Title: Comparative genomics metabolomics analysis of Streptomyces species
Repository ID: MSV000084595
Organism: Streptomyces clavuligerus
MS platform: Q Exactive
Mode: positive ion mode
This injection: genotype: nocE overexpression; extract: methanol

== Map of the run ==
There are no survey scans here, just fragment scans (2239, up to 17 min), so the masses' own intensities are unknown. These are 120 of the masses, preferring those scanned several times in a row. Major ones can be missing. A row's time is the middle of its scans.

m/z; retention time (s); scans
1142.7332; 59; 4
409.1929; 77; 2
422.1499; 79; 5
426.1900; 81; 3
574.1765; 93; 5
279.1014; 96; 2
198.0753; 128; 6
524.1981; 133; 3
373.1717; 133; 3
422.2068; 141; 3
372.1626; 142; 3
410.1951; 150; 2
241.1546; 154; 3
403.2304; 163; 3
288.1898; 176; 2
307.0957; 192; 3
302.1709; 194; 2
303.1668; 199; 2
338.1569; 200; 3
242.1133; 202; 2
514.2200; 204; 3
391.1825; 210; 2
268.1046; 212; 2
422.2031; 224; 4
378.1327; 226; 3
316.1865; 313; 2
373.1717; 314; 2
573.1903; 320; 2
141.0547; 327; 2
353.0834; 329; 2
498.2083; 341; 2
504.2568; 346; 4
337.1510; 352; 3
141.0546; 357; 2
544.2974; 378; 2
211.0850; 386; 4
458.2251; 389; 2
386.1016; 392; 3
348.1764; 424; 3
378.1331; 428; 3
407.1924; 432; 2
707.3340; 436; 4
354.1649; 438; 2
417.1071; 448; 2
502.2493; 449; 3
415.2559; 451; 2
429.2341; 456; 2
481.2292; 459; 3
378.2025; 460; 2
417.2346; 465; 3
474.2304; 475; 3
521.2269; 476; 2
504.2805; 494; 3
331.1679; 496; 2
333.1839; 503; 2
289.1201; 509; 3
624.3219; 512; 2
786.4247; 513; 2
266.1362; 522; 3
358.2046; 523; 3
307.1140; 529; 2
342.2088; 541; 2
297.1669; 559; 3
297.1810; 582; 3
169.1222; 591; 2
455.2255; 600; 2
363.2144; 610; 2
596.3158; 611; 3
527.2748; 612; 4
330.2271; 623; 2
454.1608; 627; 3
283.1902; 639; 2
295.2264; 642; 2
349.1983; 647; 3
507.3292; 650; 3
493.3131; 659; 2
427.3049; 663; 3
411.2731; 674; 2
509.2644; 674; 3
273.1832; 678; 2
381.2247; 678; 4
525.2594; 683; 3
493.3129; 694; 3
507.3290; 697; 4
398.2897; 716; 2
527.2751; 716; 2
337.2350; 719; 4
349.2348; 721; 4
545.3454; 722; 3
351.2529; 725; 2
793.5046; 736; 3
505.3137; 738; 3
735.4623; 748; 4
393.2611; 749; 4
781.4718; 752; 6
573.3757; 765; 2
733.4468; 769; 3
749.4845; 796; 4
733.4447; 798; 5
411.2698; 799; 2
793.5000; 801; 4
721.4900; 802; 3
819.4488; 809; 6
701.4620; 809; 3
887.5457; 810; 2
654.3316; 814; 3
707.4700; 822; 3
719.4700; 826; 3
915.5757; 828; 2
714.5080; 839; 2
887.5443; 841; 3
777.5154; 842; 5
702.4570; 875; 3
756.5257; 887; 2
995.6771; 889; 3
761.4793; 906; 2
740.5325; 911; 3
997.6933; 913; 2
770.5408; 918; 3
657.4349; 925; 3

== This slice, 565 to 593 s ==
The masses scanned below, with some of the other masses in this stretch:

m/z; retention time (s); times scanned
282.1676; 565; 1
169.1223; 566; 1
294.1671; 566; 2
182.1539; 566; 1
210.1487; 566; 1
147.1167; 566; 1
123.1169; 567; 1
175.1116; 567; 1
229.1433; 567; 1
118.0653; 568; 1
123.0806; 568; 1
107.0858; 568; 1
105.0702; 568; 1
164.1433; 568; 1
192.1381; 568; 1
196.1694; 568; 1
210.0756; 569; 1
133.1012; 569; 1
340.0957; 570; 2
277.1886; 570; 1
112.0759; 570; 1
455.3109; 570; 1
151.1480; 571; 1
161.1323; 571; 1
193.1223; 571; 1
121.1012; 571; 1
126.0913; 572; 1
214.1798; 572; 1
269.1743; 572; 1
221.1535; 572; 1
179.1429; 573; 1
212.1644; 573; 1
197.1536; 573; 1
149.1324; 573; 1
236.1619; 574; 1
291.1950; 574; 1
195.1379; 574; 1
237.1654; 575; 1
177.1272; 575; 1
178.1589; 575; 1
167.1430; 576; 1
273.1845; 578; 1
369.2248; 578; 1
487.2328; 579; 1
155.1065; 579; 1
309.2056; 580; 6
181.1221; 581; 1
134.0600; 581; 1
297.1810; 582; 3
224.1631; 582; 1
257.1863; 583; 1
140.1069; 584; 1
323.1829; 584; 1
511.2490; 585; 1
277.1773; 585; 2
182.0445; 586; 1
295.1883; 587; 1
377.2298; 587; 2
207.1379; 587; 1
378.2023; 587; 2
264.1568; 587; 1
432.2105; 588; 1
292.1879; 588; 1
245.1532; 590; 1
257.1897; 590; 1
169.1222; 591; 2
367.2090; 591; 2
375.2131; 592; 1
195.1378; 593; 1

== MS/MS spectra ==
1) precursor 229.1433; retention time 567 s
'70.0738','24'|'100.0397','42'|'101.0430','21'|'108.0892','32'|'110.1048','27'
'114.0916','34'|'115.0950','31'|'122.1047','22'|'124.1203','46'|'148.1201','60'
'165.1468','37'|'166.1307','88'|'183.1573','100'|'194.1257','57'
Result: Ion formula C12H21O4+; adduct and structure open. Another ion of the same compound would help confirm this. Some main peaks are unassigned, so the spectrum may be mixed.

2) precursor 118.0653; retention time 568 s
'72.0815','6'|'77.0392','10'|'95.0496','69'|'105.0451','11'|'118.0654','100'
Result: Ion formula probably C8H8N+.

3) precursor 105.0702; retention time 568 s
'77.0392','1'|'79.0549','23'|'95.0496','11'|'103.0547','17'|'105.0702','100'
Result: Ion formula C8H9+; adduct and structure open.

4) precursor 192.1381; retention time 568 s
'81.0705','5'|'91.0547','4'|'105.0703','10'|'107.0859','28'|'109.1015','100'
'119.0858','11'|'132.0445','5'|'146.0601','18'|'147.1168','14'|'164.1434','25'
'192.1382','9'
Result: C12H18NO+; most likely C12H17NO as [M+H]+. No structure assigned.
Fragment ions: 81.0705: C6H9+; 91.0547: C7H7+; 105.0703: C8H9+ loss of C4H9NO; 107.0859: C8H11+ loss of C4H7NO; 109.1015: C8H13+ loss of C4H5NO; 119.0858: C9H11+ loss of C3H7NO; 147.1168: C11H15+ loss of CH3NO; 164.1434: C11H18N+ loss of CO; 192.1382: precursor

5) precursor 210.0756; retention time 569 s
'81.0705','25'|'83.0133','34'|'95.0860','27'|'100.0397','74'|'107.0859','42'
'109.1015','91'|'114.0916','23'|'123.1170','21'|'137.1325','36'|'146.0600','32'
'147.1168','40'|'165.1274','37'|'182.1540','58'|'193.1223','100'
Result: C10H12NO4+; most likely C10H11NO4 as [M+H]+. No structure assigned.

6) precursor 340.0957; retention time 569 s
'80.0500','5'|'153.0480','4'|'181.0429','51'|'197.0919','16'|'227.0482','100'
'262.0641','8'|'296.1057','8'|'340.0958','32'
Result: Ion formula probably C14H18N3O5S+.
Fragment ions: 80.0500: C5H6N+; 153.0480: C7H9N2S+; 181.0429: C8H9N2OS+; 197.0919: C9H13N2O3+; 227.0482: C9H11N2O3S+; 262.0641: C12H12N3O2S+ loss of C2H6O3; 340.0958: precursor

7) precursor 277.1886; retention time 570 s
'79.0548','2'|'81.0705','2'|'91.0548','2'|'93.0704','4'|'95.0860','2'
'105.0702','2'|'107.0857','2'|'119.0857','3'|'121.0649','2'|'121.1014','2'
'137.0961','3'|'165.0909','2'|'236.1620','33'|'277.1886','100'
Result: Fragments with one fitting formula: 137.0961 C9H13O+, 121.1014 C9H13+, 107.0857 C8H11+, 95.0860 C7H11+, 93.0704 C7H9+, 81.0705 C6H9+. No formula scored well. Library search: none.

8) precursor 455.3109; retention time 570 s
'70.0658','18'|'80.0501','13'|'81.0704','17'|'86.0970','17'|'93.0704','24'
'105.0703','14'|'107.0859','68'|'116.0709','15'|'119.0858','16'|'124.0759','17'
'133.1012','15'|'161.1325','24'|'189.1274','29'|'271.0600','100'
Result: Fragments with one fitting formula: 161.1325 C12H17+, 133.1012 C10H13+, 124.0759 C7H10NO+, 119.0858 C9H11+, 116.0709 C5H10NO2+, 107.0859 C8H11+, 105.0703 C8H9+, 93.0704 C7H9+, 86.0970 C5H12N+, 81.0704 C6H9+. No formula scored well. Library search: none.

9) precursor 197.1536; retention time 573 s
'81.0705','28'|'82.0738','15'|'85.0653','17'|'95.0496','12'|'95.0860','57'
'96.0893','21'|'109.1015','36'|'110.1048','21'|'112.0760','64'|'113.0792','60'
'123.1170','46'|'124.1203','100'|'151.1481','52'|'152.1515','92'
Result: Neutral losses: CH2O2 to 151.1481. Fragments with one fitting formula: 151.1481 C11H19+, 123.1170 C9H15+, 109.1015 C8H13+, 95.0860 C7H11+, 95.0496 C6H7O+, 85.0653 C5H9O+, 81.0705 C6H9+. No formula scored well. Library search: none.

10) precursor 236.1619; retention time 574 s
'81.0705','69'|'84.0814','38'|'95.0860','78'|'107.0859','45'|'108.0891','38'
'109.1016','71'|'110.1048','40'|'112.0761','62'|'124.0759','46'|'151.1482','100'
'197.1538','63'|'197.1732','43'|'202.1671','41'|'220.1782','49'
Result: C12H23NNaO2+; most likely C12H23NO2 as [M+Na]+. No structure assigned. Another ion of the same compound would help confirm this.
Fragment ions: 81.0705: C6H9+; 84.0814: C5H10N+; 95.0860: C7H11+; 107.0859: C8H11+; 109.1016: C8H13+; 112.0761: C6H10NO+; 124.0759: C7H10NO+; 151.1482: C11H19+ loss of CH4NNaO2; 197.1538: C12H21O2+ loss of H2NNa

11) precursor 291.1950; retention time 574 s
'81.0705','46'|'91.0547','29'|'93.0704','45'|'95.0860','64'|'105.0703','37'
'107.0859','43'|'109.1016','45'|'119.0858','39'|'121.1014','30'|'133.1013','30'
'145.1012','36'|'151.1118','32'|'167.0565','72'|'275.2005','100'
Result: Fragments with one fitting formula: 151.1118 C10H15O+, 145.1012 C11H13+, 133.1013 C10H13+, 121.1014 C9H13+, 119.0858 C9H11+, 109.1016 C8H13+, 107.0859 C8H11+, 105.0703 C8H9+, 95.0860 C7H11+, 93.0704 C7H9+, 91.0547 C7H7+, 81.0705 C6H9+. No formula scored well. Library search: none.

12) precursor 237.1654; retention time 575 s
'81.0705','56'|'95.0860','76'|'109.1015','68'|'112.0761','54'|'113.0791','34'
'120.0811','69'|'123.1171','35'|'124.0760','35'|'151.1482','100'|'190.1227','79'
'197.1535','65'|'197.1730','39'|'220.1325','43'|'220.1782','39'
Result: Fragments with one fitting formula: 151.1482 C11H19+, 81.0705 C6H9+. No formula scored well. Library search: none.

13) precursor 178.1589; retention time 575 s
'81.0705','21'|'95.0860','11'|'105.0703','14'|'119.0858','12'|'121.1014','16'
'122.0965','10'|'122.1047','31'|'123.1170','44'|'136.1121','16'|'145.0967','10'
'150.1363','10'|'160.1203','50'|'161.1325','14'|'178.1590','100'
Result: C12H20N+; most likely C12H19N as [M+H]+. No structure assigned.
Fragment ions: 81.0705: C6H9+ loss of C6H11N; 95.0860: C7H11+ loss of C5H9N; 105.0703: C8H9+ loss of C4H11N; 119.0858: C9H11+ loss of C3H9N; 121.1014: C9H13+ loss of C3H7N; 122.0965: C8H12N+ loss of C4H8; 123.1170: C9H15+ loss of C3H5N; 136.1121: C9H14N+ loss of C3H6; 161.1325: C12H17+ loss of NH3; 178.1590: precursor

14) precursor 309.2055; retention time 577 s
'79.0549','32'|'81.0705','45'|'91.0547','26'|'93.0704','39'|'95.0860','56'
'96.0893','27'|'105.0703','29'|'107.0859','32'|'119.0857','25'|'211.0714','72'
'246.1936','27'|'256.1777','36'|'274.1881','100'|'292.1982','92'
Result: Ion formula probably C18H29O4+. This scan alone may not settle the call. Some main peaks are unassigned, so the spectrum may be mixed.

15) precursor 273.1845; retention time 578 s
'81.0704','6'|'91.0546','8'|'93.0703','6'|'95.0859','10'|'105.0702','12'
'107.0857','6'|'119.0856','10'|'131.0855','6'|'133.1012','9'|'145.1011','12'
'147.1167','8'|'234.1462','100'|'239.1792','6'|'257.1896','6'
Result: Ion formula C18H25O2+; adduct and structure open. Another ion of the same compound would help confirm this. Some main peaks are unassigned, so the spectrum may be mixed.

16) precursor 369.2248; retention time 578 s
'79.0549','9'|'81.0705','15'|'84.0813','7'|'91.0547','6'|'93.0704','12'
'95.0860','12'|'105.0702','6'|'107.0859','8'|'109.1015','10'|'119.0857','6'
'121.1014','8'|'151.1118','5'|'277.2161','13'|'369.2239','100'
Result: Fragments with one fitting formula: 151.1118 C10H15O+, 121.1014 C9H13+, 119.0857 C9H11+, 109.1015 C8H13+, 107.0859 C8H11+, 105.0702 C8H9+, 95.0860 C7H11+, 93.0704 C7H9+, 91.0547 C7H7+, 84.0813 C5H10N+, 81.0705 C6H9+, 79.0549 C6H7+. No formula scored well. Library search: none.

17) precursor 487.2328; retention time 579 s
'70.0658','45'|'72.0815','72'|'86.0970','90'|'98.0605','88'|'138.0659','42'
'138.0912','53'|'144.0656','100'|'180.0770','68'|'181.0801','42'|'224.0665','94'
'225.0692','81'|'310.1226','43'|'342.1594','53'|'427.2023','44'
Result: Fragments with one fitting formula: 144.0656 C6H10NO3+, 138.0912 C8H12NO+, 138.0659 C6H8N3O+, 98.0605 C5H8NO+, 86.0970 C5H12N+. No formula scored well. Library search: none.

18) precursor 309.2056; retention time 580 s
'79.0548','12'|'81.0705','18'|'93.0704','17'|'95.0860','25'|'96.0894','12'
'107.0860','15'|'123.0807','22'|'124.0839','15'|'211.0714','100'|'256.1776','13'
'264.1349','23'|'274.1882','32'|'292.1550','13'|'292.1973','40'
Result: Ion formula C18H29O4+; adduct and structure open. This scan alone may not settle the call. Some main peaks are unassigned, so the spectrum may be mixed.

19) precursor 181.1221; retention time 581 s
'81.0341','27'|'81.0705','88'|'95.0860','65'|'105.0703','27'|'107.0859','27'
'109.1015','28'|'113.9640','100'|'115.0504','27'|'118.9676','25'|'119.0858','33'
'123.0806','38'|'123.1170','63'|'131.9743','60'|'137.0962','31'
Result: Fragments with one fitting formula: 137.0962 C9H13O+, 123.1170 C9H15+, 123.0806 C8H11O+, 119.0858 C9H11+, 109.1015 C8H13+, 107.0859 C8H11+, 105.0703 C8H9+, 95.0860 C7H11+, 81.0705 C6H9+, 81.0341 C5H5O+. No formula scored well. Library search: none.

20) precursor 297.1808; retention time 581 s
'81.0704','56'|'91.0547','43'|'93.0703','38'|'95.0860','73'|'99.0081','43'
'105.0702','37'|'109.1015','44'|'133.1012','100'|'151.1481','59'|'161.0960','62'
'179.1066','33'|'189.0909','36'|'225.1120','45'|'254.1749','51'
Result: Ion formula C15H25N2O4+; adduct and structure open. This scan alone may not settle the call.
Fragment ions: 81.0704: C6H9+; 91.0547: C7H7+; 93.0703: C7H9+; 95.0860: C7H11+; 99.0081: C4H3O3+; 105.0702: C8H9+; 109.1015: C8H13+; 133.1012: C10H13+; 151.1481: C11H19+; 161.0960: C11H13O+; 179.1066: C11H15O2+; 189.0909: C12H13O2+; 225.1120: C12H17O4+ loss of C3H8N2; 254.1749: C14H24NO3+ loss of HNCO

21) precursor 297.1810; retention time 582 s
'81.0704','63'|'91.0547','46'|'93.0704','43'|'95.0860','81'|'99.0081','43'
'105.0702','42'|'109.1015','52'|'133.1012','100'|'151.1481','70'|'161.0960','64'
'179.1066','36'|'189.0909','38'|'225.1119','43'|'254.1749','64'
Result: Ion formula C15H25N2O4+; adduct and structure open. This scan alone may not settle the call.
Fragment ions: 81.0704: C6H9+; 91.0547: C7H7+; 93.0704: C7H9+; 95.0860: C7H11+; 99.0081: C4H3O3+; 105.0702: C8H9+; 109.1015: C8H13+; 133.1012: C10H13+; 151.1481: C11H19+; 161.0960: C11H13O+; 179.1066: C11H15O2+; 189.0909: C12H13O2+; 225.1119: C12H17O4+ loss of C3H8N2; 254.1749: C14H24NO3+ loss of HNCO

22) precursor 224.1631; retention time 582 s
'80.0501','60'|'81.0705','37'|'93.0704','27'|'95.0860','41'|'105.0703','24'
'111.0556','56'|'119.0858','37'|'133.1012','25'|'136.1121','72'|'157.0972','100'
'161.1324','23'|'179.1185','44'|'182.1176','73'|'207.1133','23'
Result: Neutral losses: C3H6 to 182.1176, C3H9NO2 to 133.1012. Fragments with one fitting formula: 161.1324 C12H17+, 136.1121 C9H14N+, 133.1012 C10H13+, 119.0858 C9H11+, 105.0703 C8H9+, 95.0860 C7H11+, 93.0704 C7H9+, 81.0705 C6H9+. No formula scored well. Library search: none.

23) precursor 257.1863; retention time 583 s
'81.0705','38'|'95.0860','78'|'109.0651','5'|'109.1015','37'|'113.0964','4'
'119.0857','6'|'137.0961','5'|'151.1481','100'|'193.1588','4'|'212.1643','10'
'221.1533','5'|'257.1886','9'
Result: C13H25N2O3+; most likely C13H24N2O3 as [M+H]+. No structure assigned. This scan alone may not settle the call.
Fragment ions: 81.0705: C6H9+; 95.0860: C7H11+; 109.0651: C7H9O+; 109.1015: C8H13+; 113.0964: C7H13O+; 119.0857: C9H11+; 137.0961: C9H13O+; 151.1481: C11H19+; 212.1643: C12H22NO2+ loss of CH3NO; 257.1886: precursor

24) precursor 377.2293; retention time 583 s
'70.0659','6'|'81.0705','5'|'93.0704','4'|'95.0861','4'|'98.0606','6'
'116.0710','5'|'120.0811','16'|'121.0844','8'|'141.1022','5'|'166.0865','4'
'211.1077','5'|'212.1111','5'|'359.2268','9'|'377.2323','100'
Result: Fragments with one fitting formula: 166.0865 C9H12NO2+, 141.1022 C7H13N2O+, 120.0811 C8H10N+, 116.0710 C5H10NO2+, 98.0606 C5H8NO+, 95.0861 C7H11+, 93.0704 C7H9+. No formula scored well. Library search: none.

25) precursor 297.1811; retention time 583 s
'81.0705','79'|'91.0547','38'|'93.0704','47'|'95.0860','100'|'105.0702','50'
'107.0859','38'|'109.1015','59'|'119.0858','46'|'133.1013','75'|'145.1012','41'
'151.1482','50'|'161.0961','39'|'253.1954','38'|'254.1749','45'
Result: Ion formula C15H25N2O4+; adduct and structure open. This scan alone may not settle the call.
Fragment ions: 81.0705: C6H9+; 91.0547: C7H7+; 93.0704: C7H9+; 95.0860: C7H11+; 105.0702: C8H9+; 107.0859: C8H11+; 109.1015: C8H13+; 119.0858: C9H11+; 133.1013: C10H13+; 145.1012: C11H13+; 151.1482: C11H19+; 161.0961: C11H13O+; 254.1749: C14H24NO3+ loss of HNCO

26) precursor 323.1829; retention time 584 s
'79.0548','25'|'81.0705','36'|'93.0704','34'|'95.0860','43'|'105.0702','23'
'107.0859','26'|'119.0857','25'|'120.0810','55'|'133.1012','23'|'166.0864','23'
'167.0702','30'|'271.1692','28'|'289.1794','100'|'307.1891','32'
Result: Fragments with one fitting formula: 133.1012 C10H13+, 120.0810 C8H10N+, 119.0857 C9H11+, 107.0859 C8H11+, 105.0702 C8H9+, 95.0860 C7H11+, 93.0704 C7H9+, 79.0548 C6H7+. No formula scored well. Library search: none.

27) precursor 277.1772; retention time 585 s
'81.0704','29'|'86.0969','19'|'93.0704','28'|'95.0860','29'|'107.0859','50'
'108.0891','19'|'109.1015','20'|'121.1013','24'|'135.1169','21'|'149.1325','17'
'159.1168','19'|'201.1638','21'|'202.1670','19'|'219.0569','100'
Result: Fragments with one fitting formula: 149.1325 C11H17+, 135.1169 C10H15+, 121.1013 C9H13+, 109.1015 C8H13+, 107.0859 C8H11+, 95.0860 C7H11+, 93.0704 C7H9+, 86.0969 C5H12N+, 81.0704 C6H9+. No formula scored well. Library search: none.

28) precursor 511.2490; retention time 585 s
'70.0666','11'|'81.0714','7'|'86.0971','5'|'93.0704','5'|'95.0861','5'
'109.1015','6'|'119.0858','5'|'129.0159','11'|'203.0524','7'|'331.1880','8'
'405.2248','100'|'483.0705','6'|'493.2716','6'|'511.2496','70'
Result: Fragments with one fitting formula: 119.0858 C9H11+, 109.1015 C8H13+, 95.0861 C7H11+, 93.0704 C7H9+. No formula scored well. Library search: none.

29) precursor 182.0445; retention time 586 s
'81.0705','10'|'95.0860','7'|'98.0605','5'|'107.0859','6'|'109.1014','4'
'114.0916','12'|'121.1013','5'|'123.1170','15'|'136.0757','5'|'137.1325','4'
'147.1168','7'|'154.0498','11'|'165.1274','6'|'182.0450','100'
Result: Ion formula probably C8H8NO4+. This spectrum alone may not be enough to confirm it.

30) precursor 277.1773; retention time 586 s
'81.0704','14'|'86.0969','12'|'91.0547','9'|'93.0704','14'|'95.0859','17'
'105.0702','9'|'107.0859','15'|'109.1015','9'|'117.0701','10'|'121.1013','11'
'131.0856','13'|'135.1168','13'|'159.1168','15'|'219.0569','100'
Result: Fragments with one fitting formula: 135.1168 C10H15+, 121.1013 C9H13+, 109.1015 C8H13+, 107.0859 C8H11+, 95.0859 C7H11+, 93.0704 C7H9+, 86.0969 C5H12N+, 81.0704 C6H9+. No formula scored well. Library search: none.

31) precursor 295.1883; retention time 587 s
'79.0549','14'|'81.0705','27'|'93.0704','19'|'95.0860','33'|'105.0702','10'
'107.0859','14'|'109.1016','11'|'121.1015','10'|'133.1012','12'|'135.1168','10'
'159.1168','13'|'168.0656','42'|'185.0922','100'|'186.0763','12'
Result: Fragments with one fitting formula: 109.1016 C8H13+, 95.0860 C7H11+, 93.0704 C7H9+, 81.0705 C6H9+. No formula scored well. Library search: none.

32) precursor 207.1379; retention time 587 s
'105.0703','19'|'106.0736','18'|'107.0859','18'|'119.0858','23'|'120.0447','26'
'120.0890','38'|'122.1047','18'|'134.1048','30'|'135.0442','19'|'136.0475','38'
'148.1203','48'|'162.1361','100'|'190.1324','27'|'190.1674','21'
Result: C13H19O2+; most likely C13H18O2 as [M+H]+. No structure assigned. Some main peaks are unassigned, so the spectrum may be mixed.

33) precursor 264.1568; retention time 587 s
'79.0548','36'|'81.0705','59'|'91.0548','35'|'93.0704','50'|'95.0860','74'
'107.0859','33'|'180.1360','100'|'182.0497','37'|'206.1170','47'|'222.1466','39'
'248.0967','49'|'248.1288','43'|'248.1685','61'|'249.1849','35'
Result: Ion formula probably C13H23NNaO3+. Another ion of the same compound would help confirm this.
Fragment ions: 79.0548: C6H7+; 81.0705: C6H9+; 91.0548: C7H7+; 93.0704: C7H9+; 95.0860: C7H11+; 107.0859: C8H11+; 180.1360: C9H19NNaO+ loss of C4H4O2; 222.1466: C11H21NNaO2+ loss of C2H2O

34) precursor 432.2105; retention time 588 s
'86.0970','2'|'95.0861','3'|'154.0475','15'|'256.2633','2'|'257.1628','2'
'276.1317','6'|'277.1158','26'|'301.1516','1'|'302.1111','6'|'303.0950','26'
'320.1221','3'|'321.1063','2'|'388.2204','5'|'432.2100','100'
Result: C20H31N3NaO6+; most likely C20H31N3O6 as [M+Na]+. No structure assigned.
Fragment ions: 86.0970: C5H12N+; 95.0861: C7H11+; 154.0475: C5H9NNaO3+; 257.1628: C14H22N2NaO+; 276.1317: C12H19N3NaO3+; 277.1158: C12H18N2NaO4+; 302.1111: C13H17N3NaO4+; 303.0950: C13H16N2NaO5+; 320.1221: C13H19N3NaO5+; 321.1063: C13H18N2NaO6+; 388.2204: C19H31N3NaO4+ loss of CO2; 432.2100: precursor

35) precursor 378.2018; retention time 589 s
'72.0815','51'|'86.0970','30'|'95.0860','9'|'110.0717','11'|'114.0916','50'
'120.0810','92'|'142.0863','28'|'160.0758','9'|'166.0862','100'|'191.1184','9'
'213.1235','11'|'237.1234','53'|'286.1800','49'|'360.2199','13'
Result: Ion formula probably C19H28N3O5+.
Fragment ions: 72.0815: C4H10N+; 86.0970: C5H12N+; 95.0860: C7H11+; 110.0717: C5H8N3+; 114.0916: C6H12NO+; 120.0810: C8H10N+; 142.0863: C7H12NO2+; 160.0758: C10H10NO+; 166.0862: C9H12NO2+; 191.1184: C11H15N2O+; 213.1235: C10H17N2O3+; 237.1234: C12H17N2O3+; 286.1800: C18H24NO2+ loss of CH4N2O3

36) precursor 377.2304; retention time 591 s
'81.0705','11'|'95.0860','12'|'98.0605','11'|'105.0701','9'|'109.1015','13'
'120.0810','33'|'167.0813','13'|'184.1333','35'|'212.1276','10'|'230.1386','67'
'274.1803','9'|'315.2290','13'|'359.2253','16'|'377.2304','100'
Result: Fragments with one fitting formula: 167.0813 C8H11N2O2+, 120.0810 C8H10N+, 109.1015 C8H13+, 105.0701 C8H9+, 98.0605 C5H8NO+, 95.0860 C7H11+, 81.0705 C6H9+. No formula scored well. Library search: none.

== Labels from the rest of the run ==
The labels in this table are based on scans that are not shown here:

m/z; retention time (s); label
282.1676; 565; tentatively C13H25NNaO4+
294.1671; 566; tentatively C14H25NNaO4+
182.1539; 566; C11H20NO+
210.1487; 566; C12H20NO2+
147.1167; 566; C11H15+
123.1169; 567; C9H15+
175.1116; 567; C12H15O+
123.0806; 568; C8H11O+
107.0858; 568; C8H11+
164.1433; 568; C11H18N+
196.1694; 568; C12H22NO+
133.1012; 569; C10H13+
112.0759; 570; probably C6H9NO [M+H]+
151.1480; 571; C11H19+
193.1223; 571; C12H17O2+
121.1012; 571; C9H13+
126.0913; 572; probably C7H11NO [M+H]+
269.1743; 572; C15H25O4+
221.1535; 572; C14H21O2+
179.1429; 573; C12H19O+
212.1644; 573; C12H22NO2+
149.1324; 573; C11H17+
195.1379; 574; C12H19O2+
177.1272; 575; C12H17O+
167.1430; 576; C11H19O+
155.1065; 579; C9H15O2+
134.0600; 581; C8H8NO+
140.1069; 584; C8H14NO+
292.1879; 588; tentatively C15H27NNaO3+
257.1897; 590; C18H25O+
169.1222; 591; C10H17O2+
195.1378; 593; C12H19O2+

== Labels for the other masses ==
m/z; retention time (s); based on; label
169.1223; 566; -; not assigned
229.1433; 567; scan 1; probably C12H21O4+ (the spectrum may be mixed)
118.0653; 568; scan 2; tentatively C8H8N+
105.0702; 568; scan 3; probably C8H9+
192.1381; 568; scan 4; probably C12H17NO [M+H]+
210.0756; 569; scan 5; probably C10H11NO4 [M+H]+
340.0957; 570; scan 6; tentatively C14H18N3O5S+
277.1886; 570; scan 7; not assigned
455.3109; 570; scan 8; not assigned
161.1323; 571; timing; probably [M+H-NH3]+ of the molecule that gives 178.1589 (C12H19N)
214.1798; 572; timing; probably [M+H]+ of the molecule that gives 236.1619 (C12H23NO2)
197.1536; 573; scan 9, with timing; probably [M+H-NH3]+ of the molecule that gives 236.1619 (C12H23NO2)
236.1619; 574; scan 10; probably C12H23NO2 [M+Na]+
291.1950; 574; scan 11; not assigned
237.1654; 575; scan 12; not assigned
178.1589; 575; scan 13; probably C12H19N [M+H]+
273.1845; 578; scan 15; probably C18H25O2+ (the spectrum may be mixed)
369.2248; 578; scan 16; not assigned
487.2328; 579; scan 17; not assigned
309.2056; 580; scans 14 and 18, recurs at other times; tentatively C18H29O4+ (the spectrum may be mixed) (perhaps background, or a peak's tail)
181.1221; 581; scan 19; not assigned
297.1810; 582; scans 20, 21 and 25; probably C15H25N2O4+
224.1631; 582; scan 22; not assigned
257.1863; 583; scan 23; probably C13H24N2O3 [M+H]+
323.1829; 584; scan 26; not assigned
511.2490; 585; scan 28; not assigned
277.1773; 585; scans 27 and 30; not assigned
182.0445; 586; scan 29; tentatively C8H8NO4+
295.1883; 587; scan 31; not assigned
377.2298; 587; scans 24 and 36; not assigned
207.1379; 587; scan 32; probably C13H18O2 [M+H]+ (the spectrum may be mixed)
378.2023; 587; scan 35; tentatively C19H28N3O5+
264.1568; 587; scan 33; tentatively C13H23NNaO3+
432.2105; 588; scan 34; probably C20H31N3O6 [M+Na]+
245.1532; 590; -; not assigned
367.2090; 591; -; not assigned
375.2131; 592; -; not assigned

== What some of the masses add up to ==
- At 574 s, 3 masses probably come from one molecule, C12H23NO2: 236.1619 [M+Na]+, 214.1798 [M+H]+ and 197.1536 [M+H-NH3]+.
- At 575 s, 2 masses probably come from one molecule, C12H19N: 178.1589 [M+H]+ and 161.1323 [M+H-NH3]+.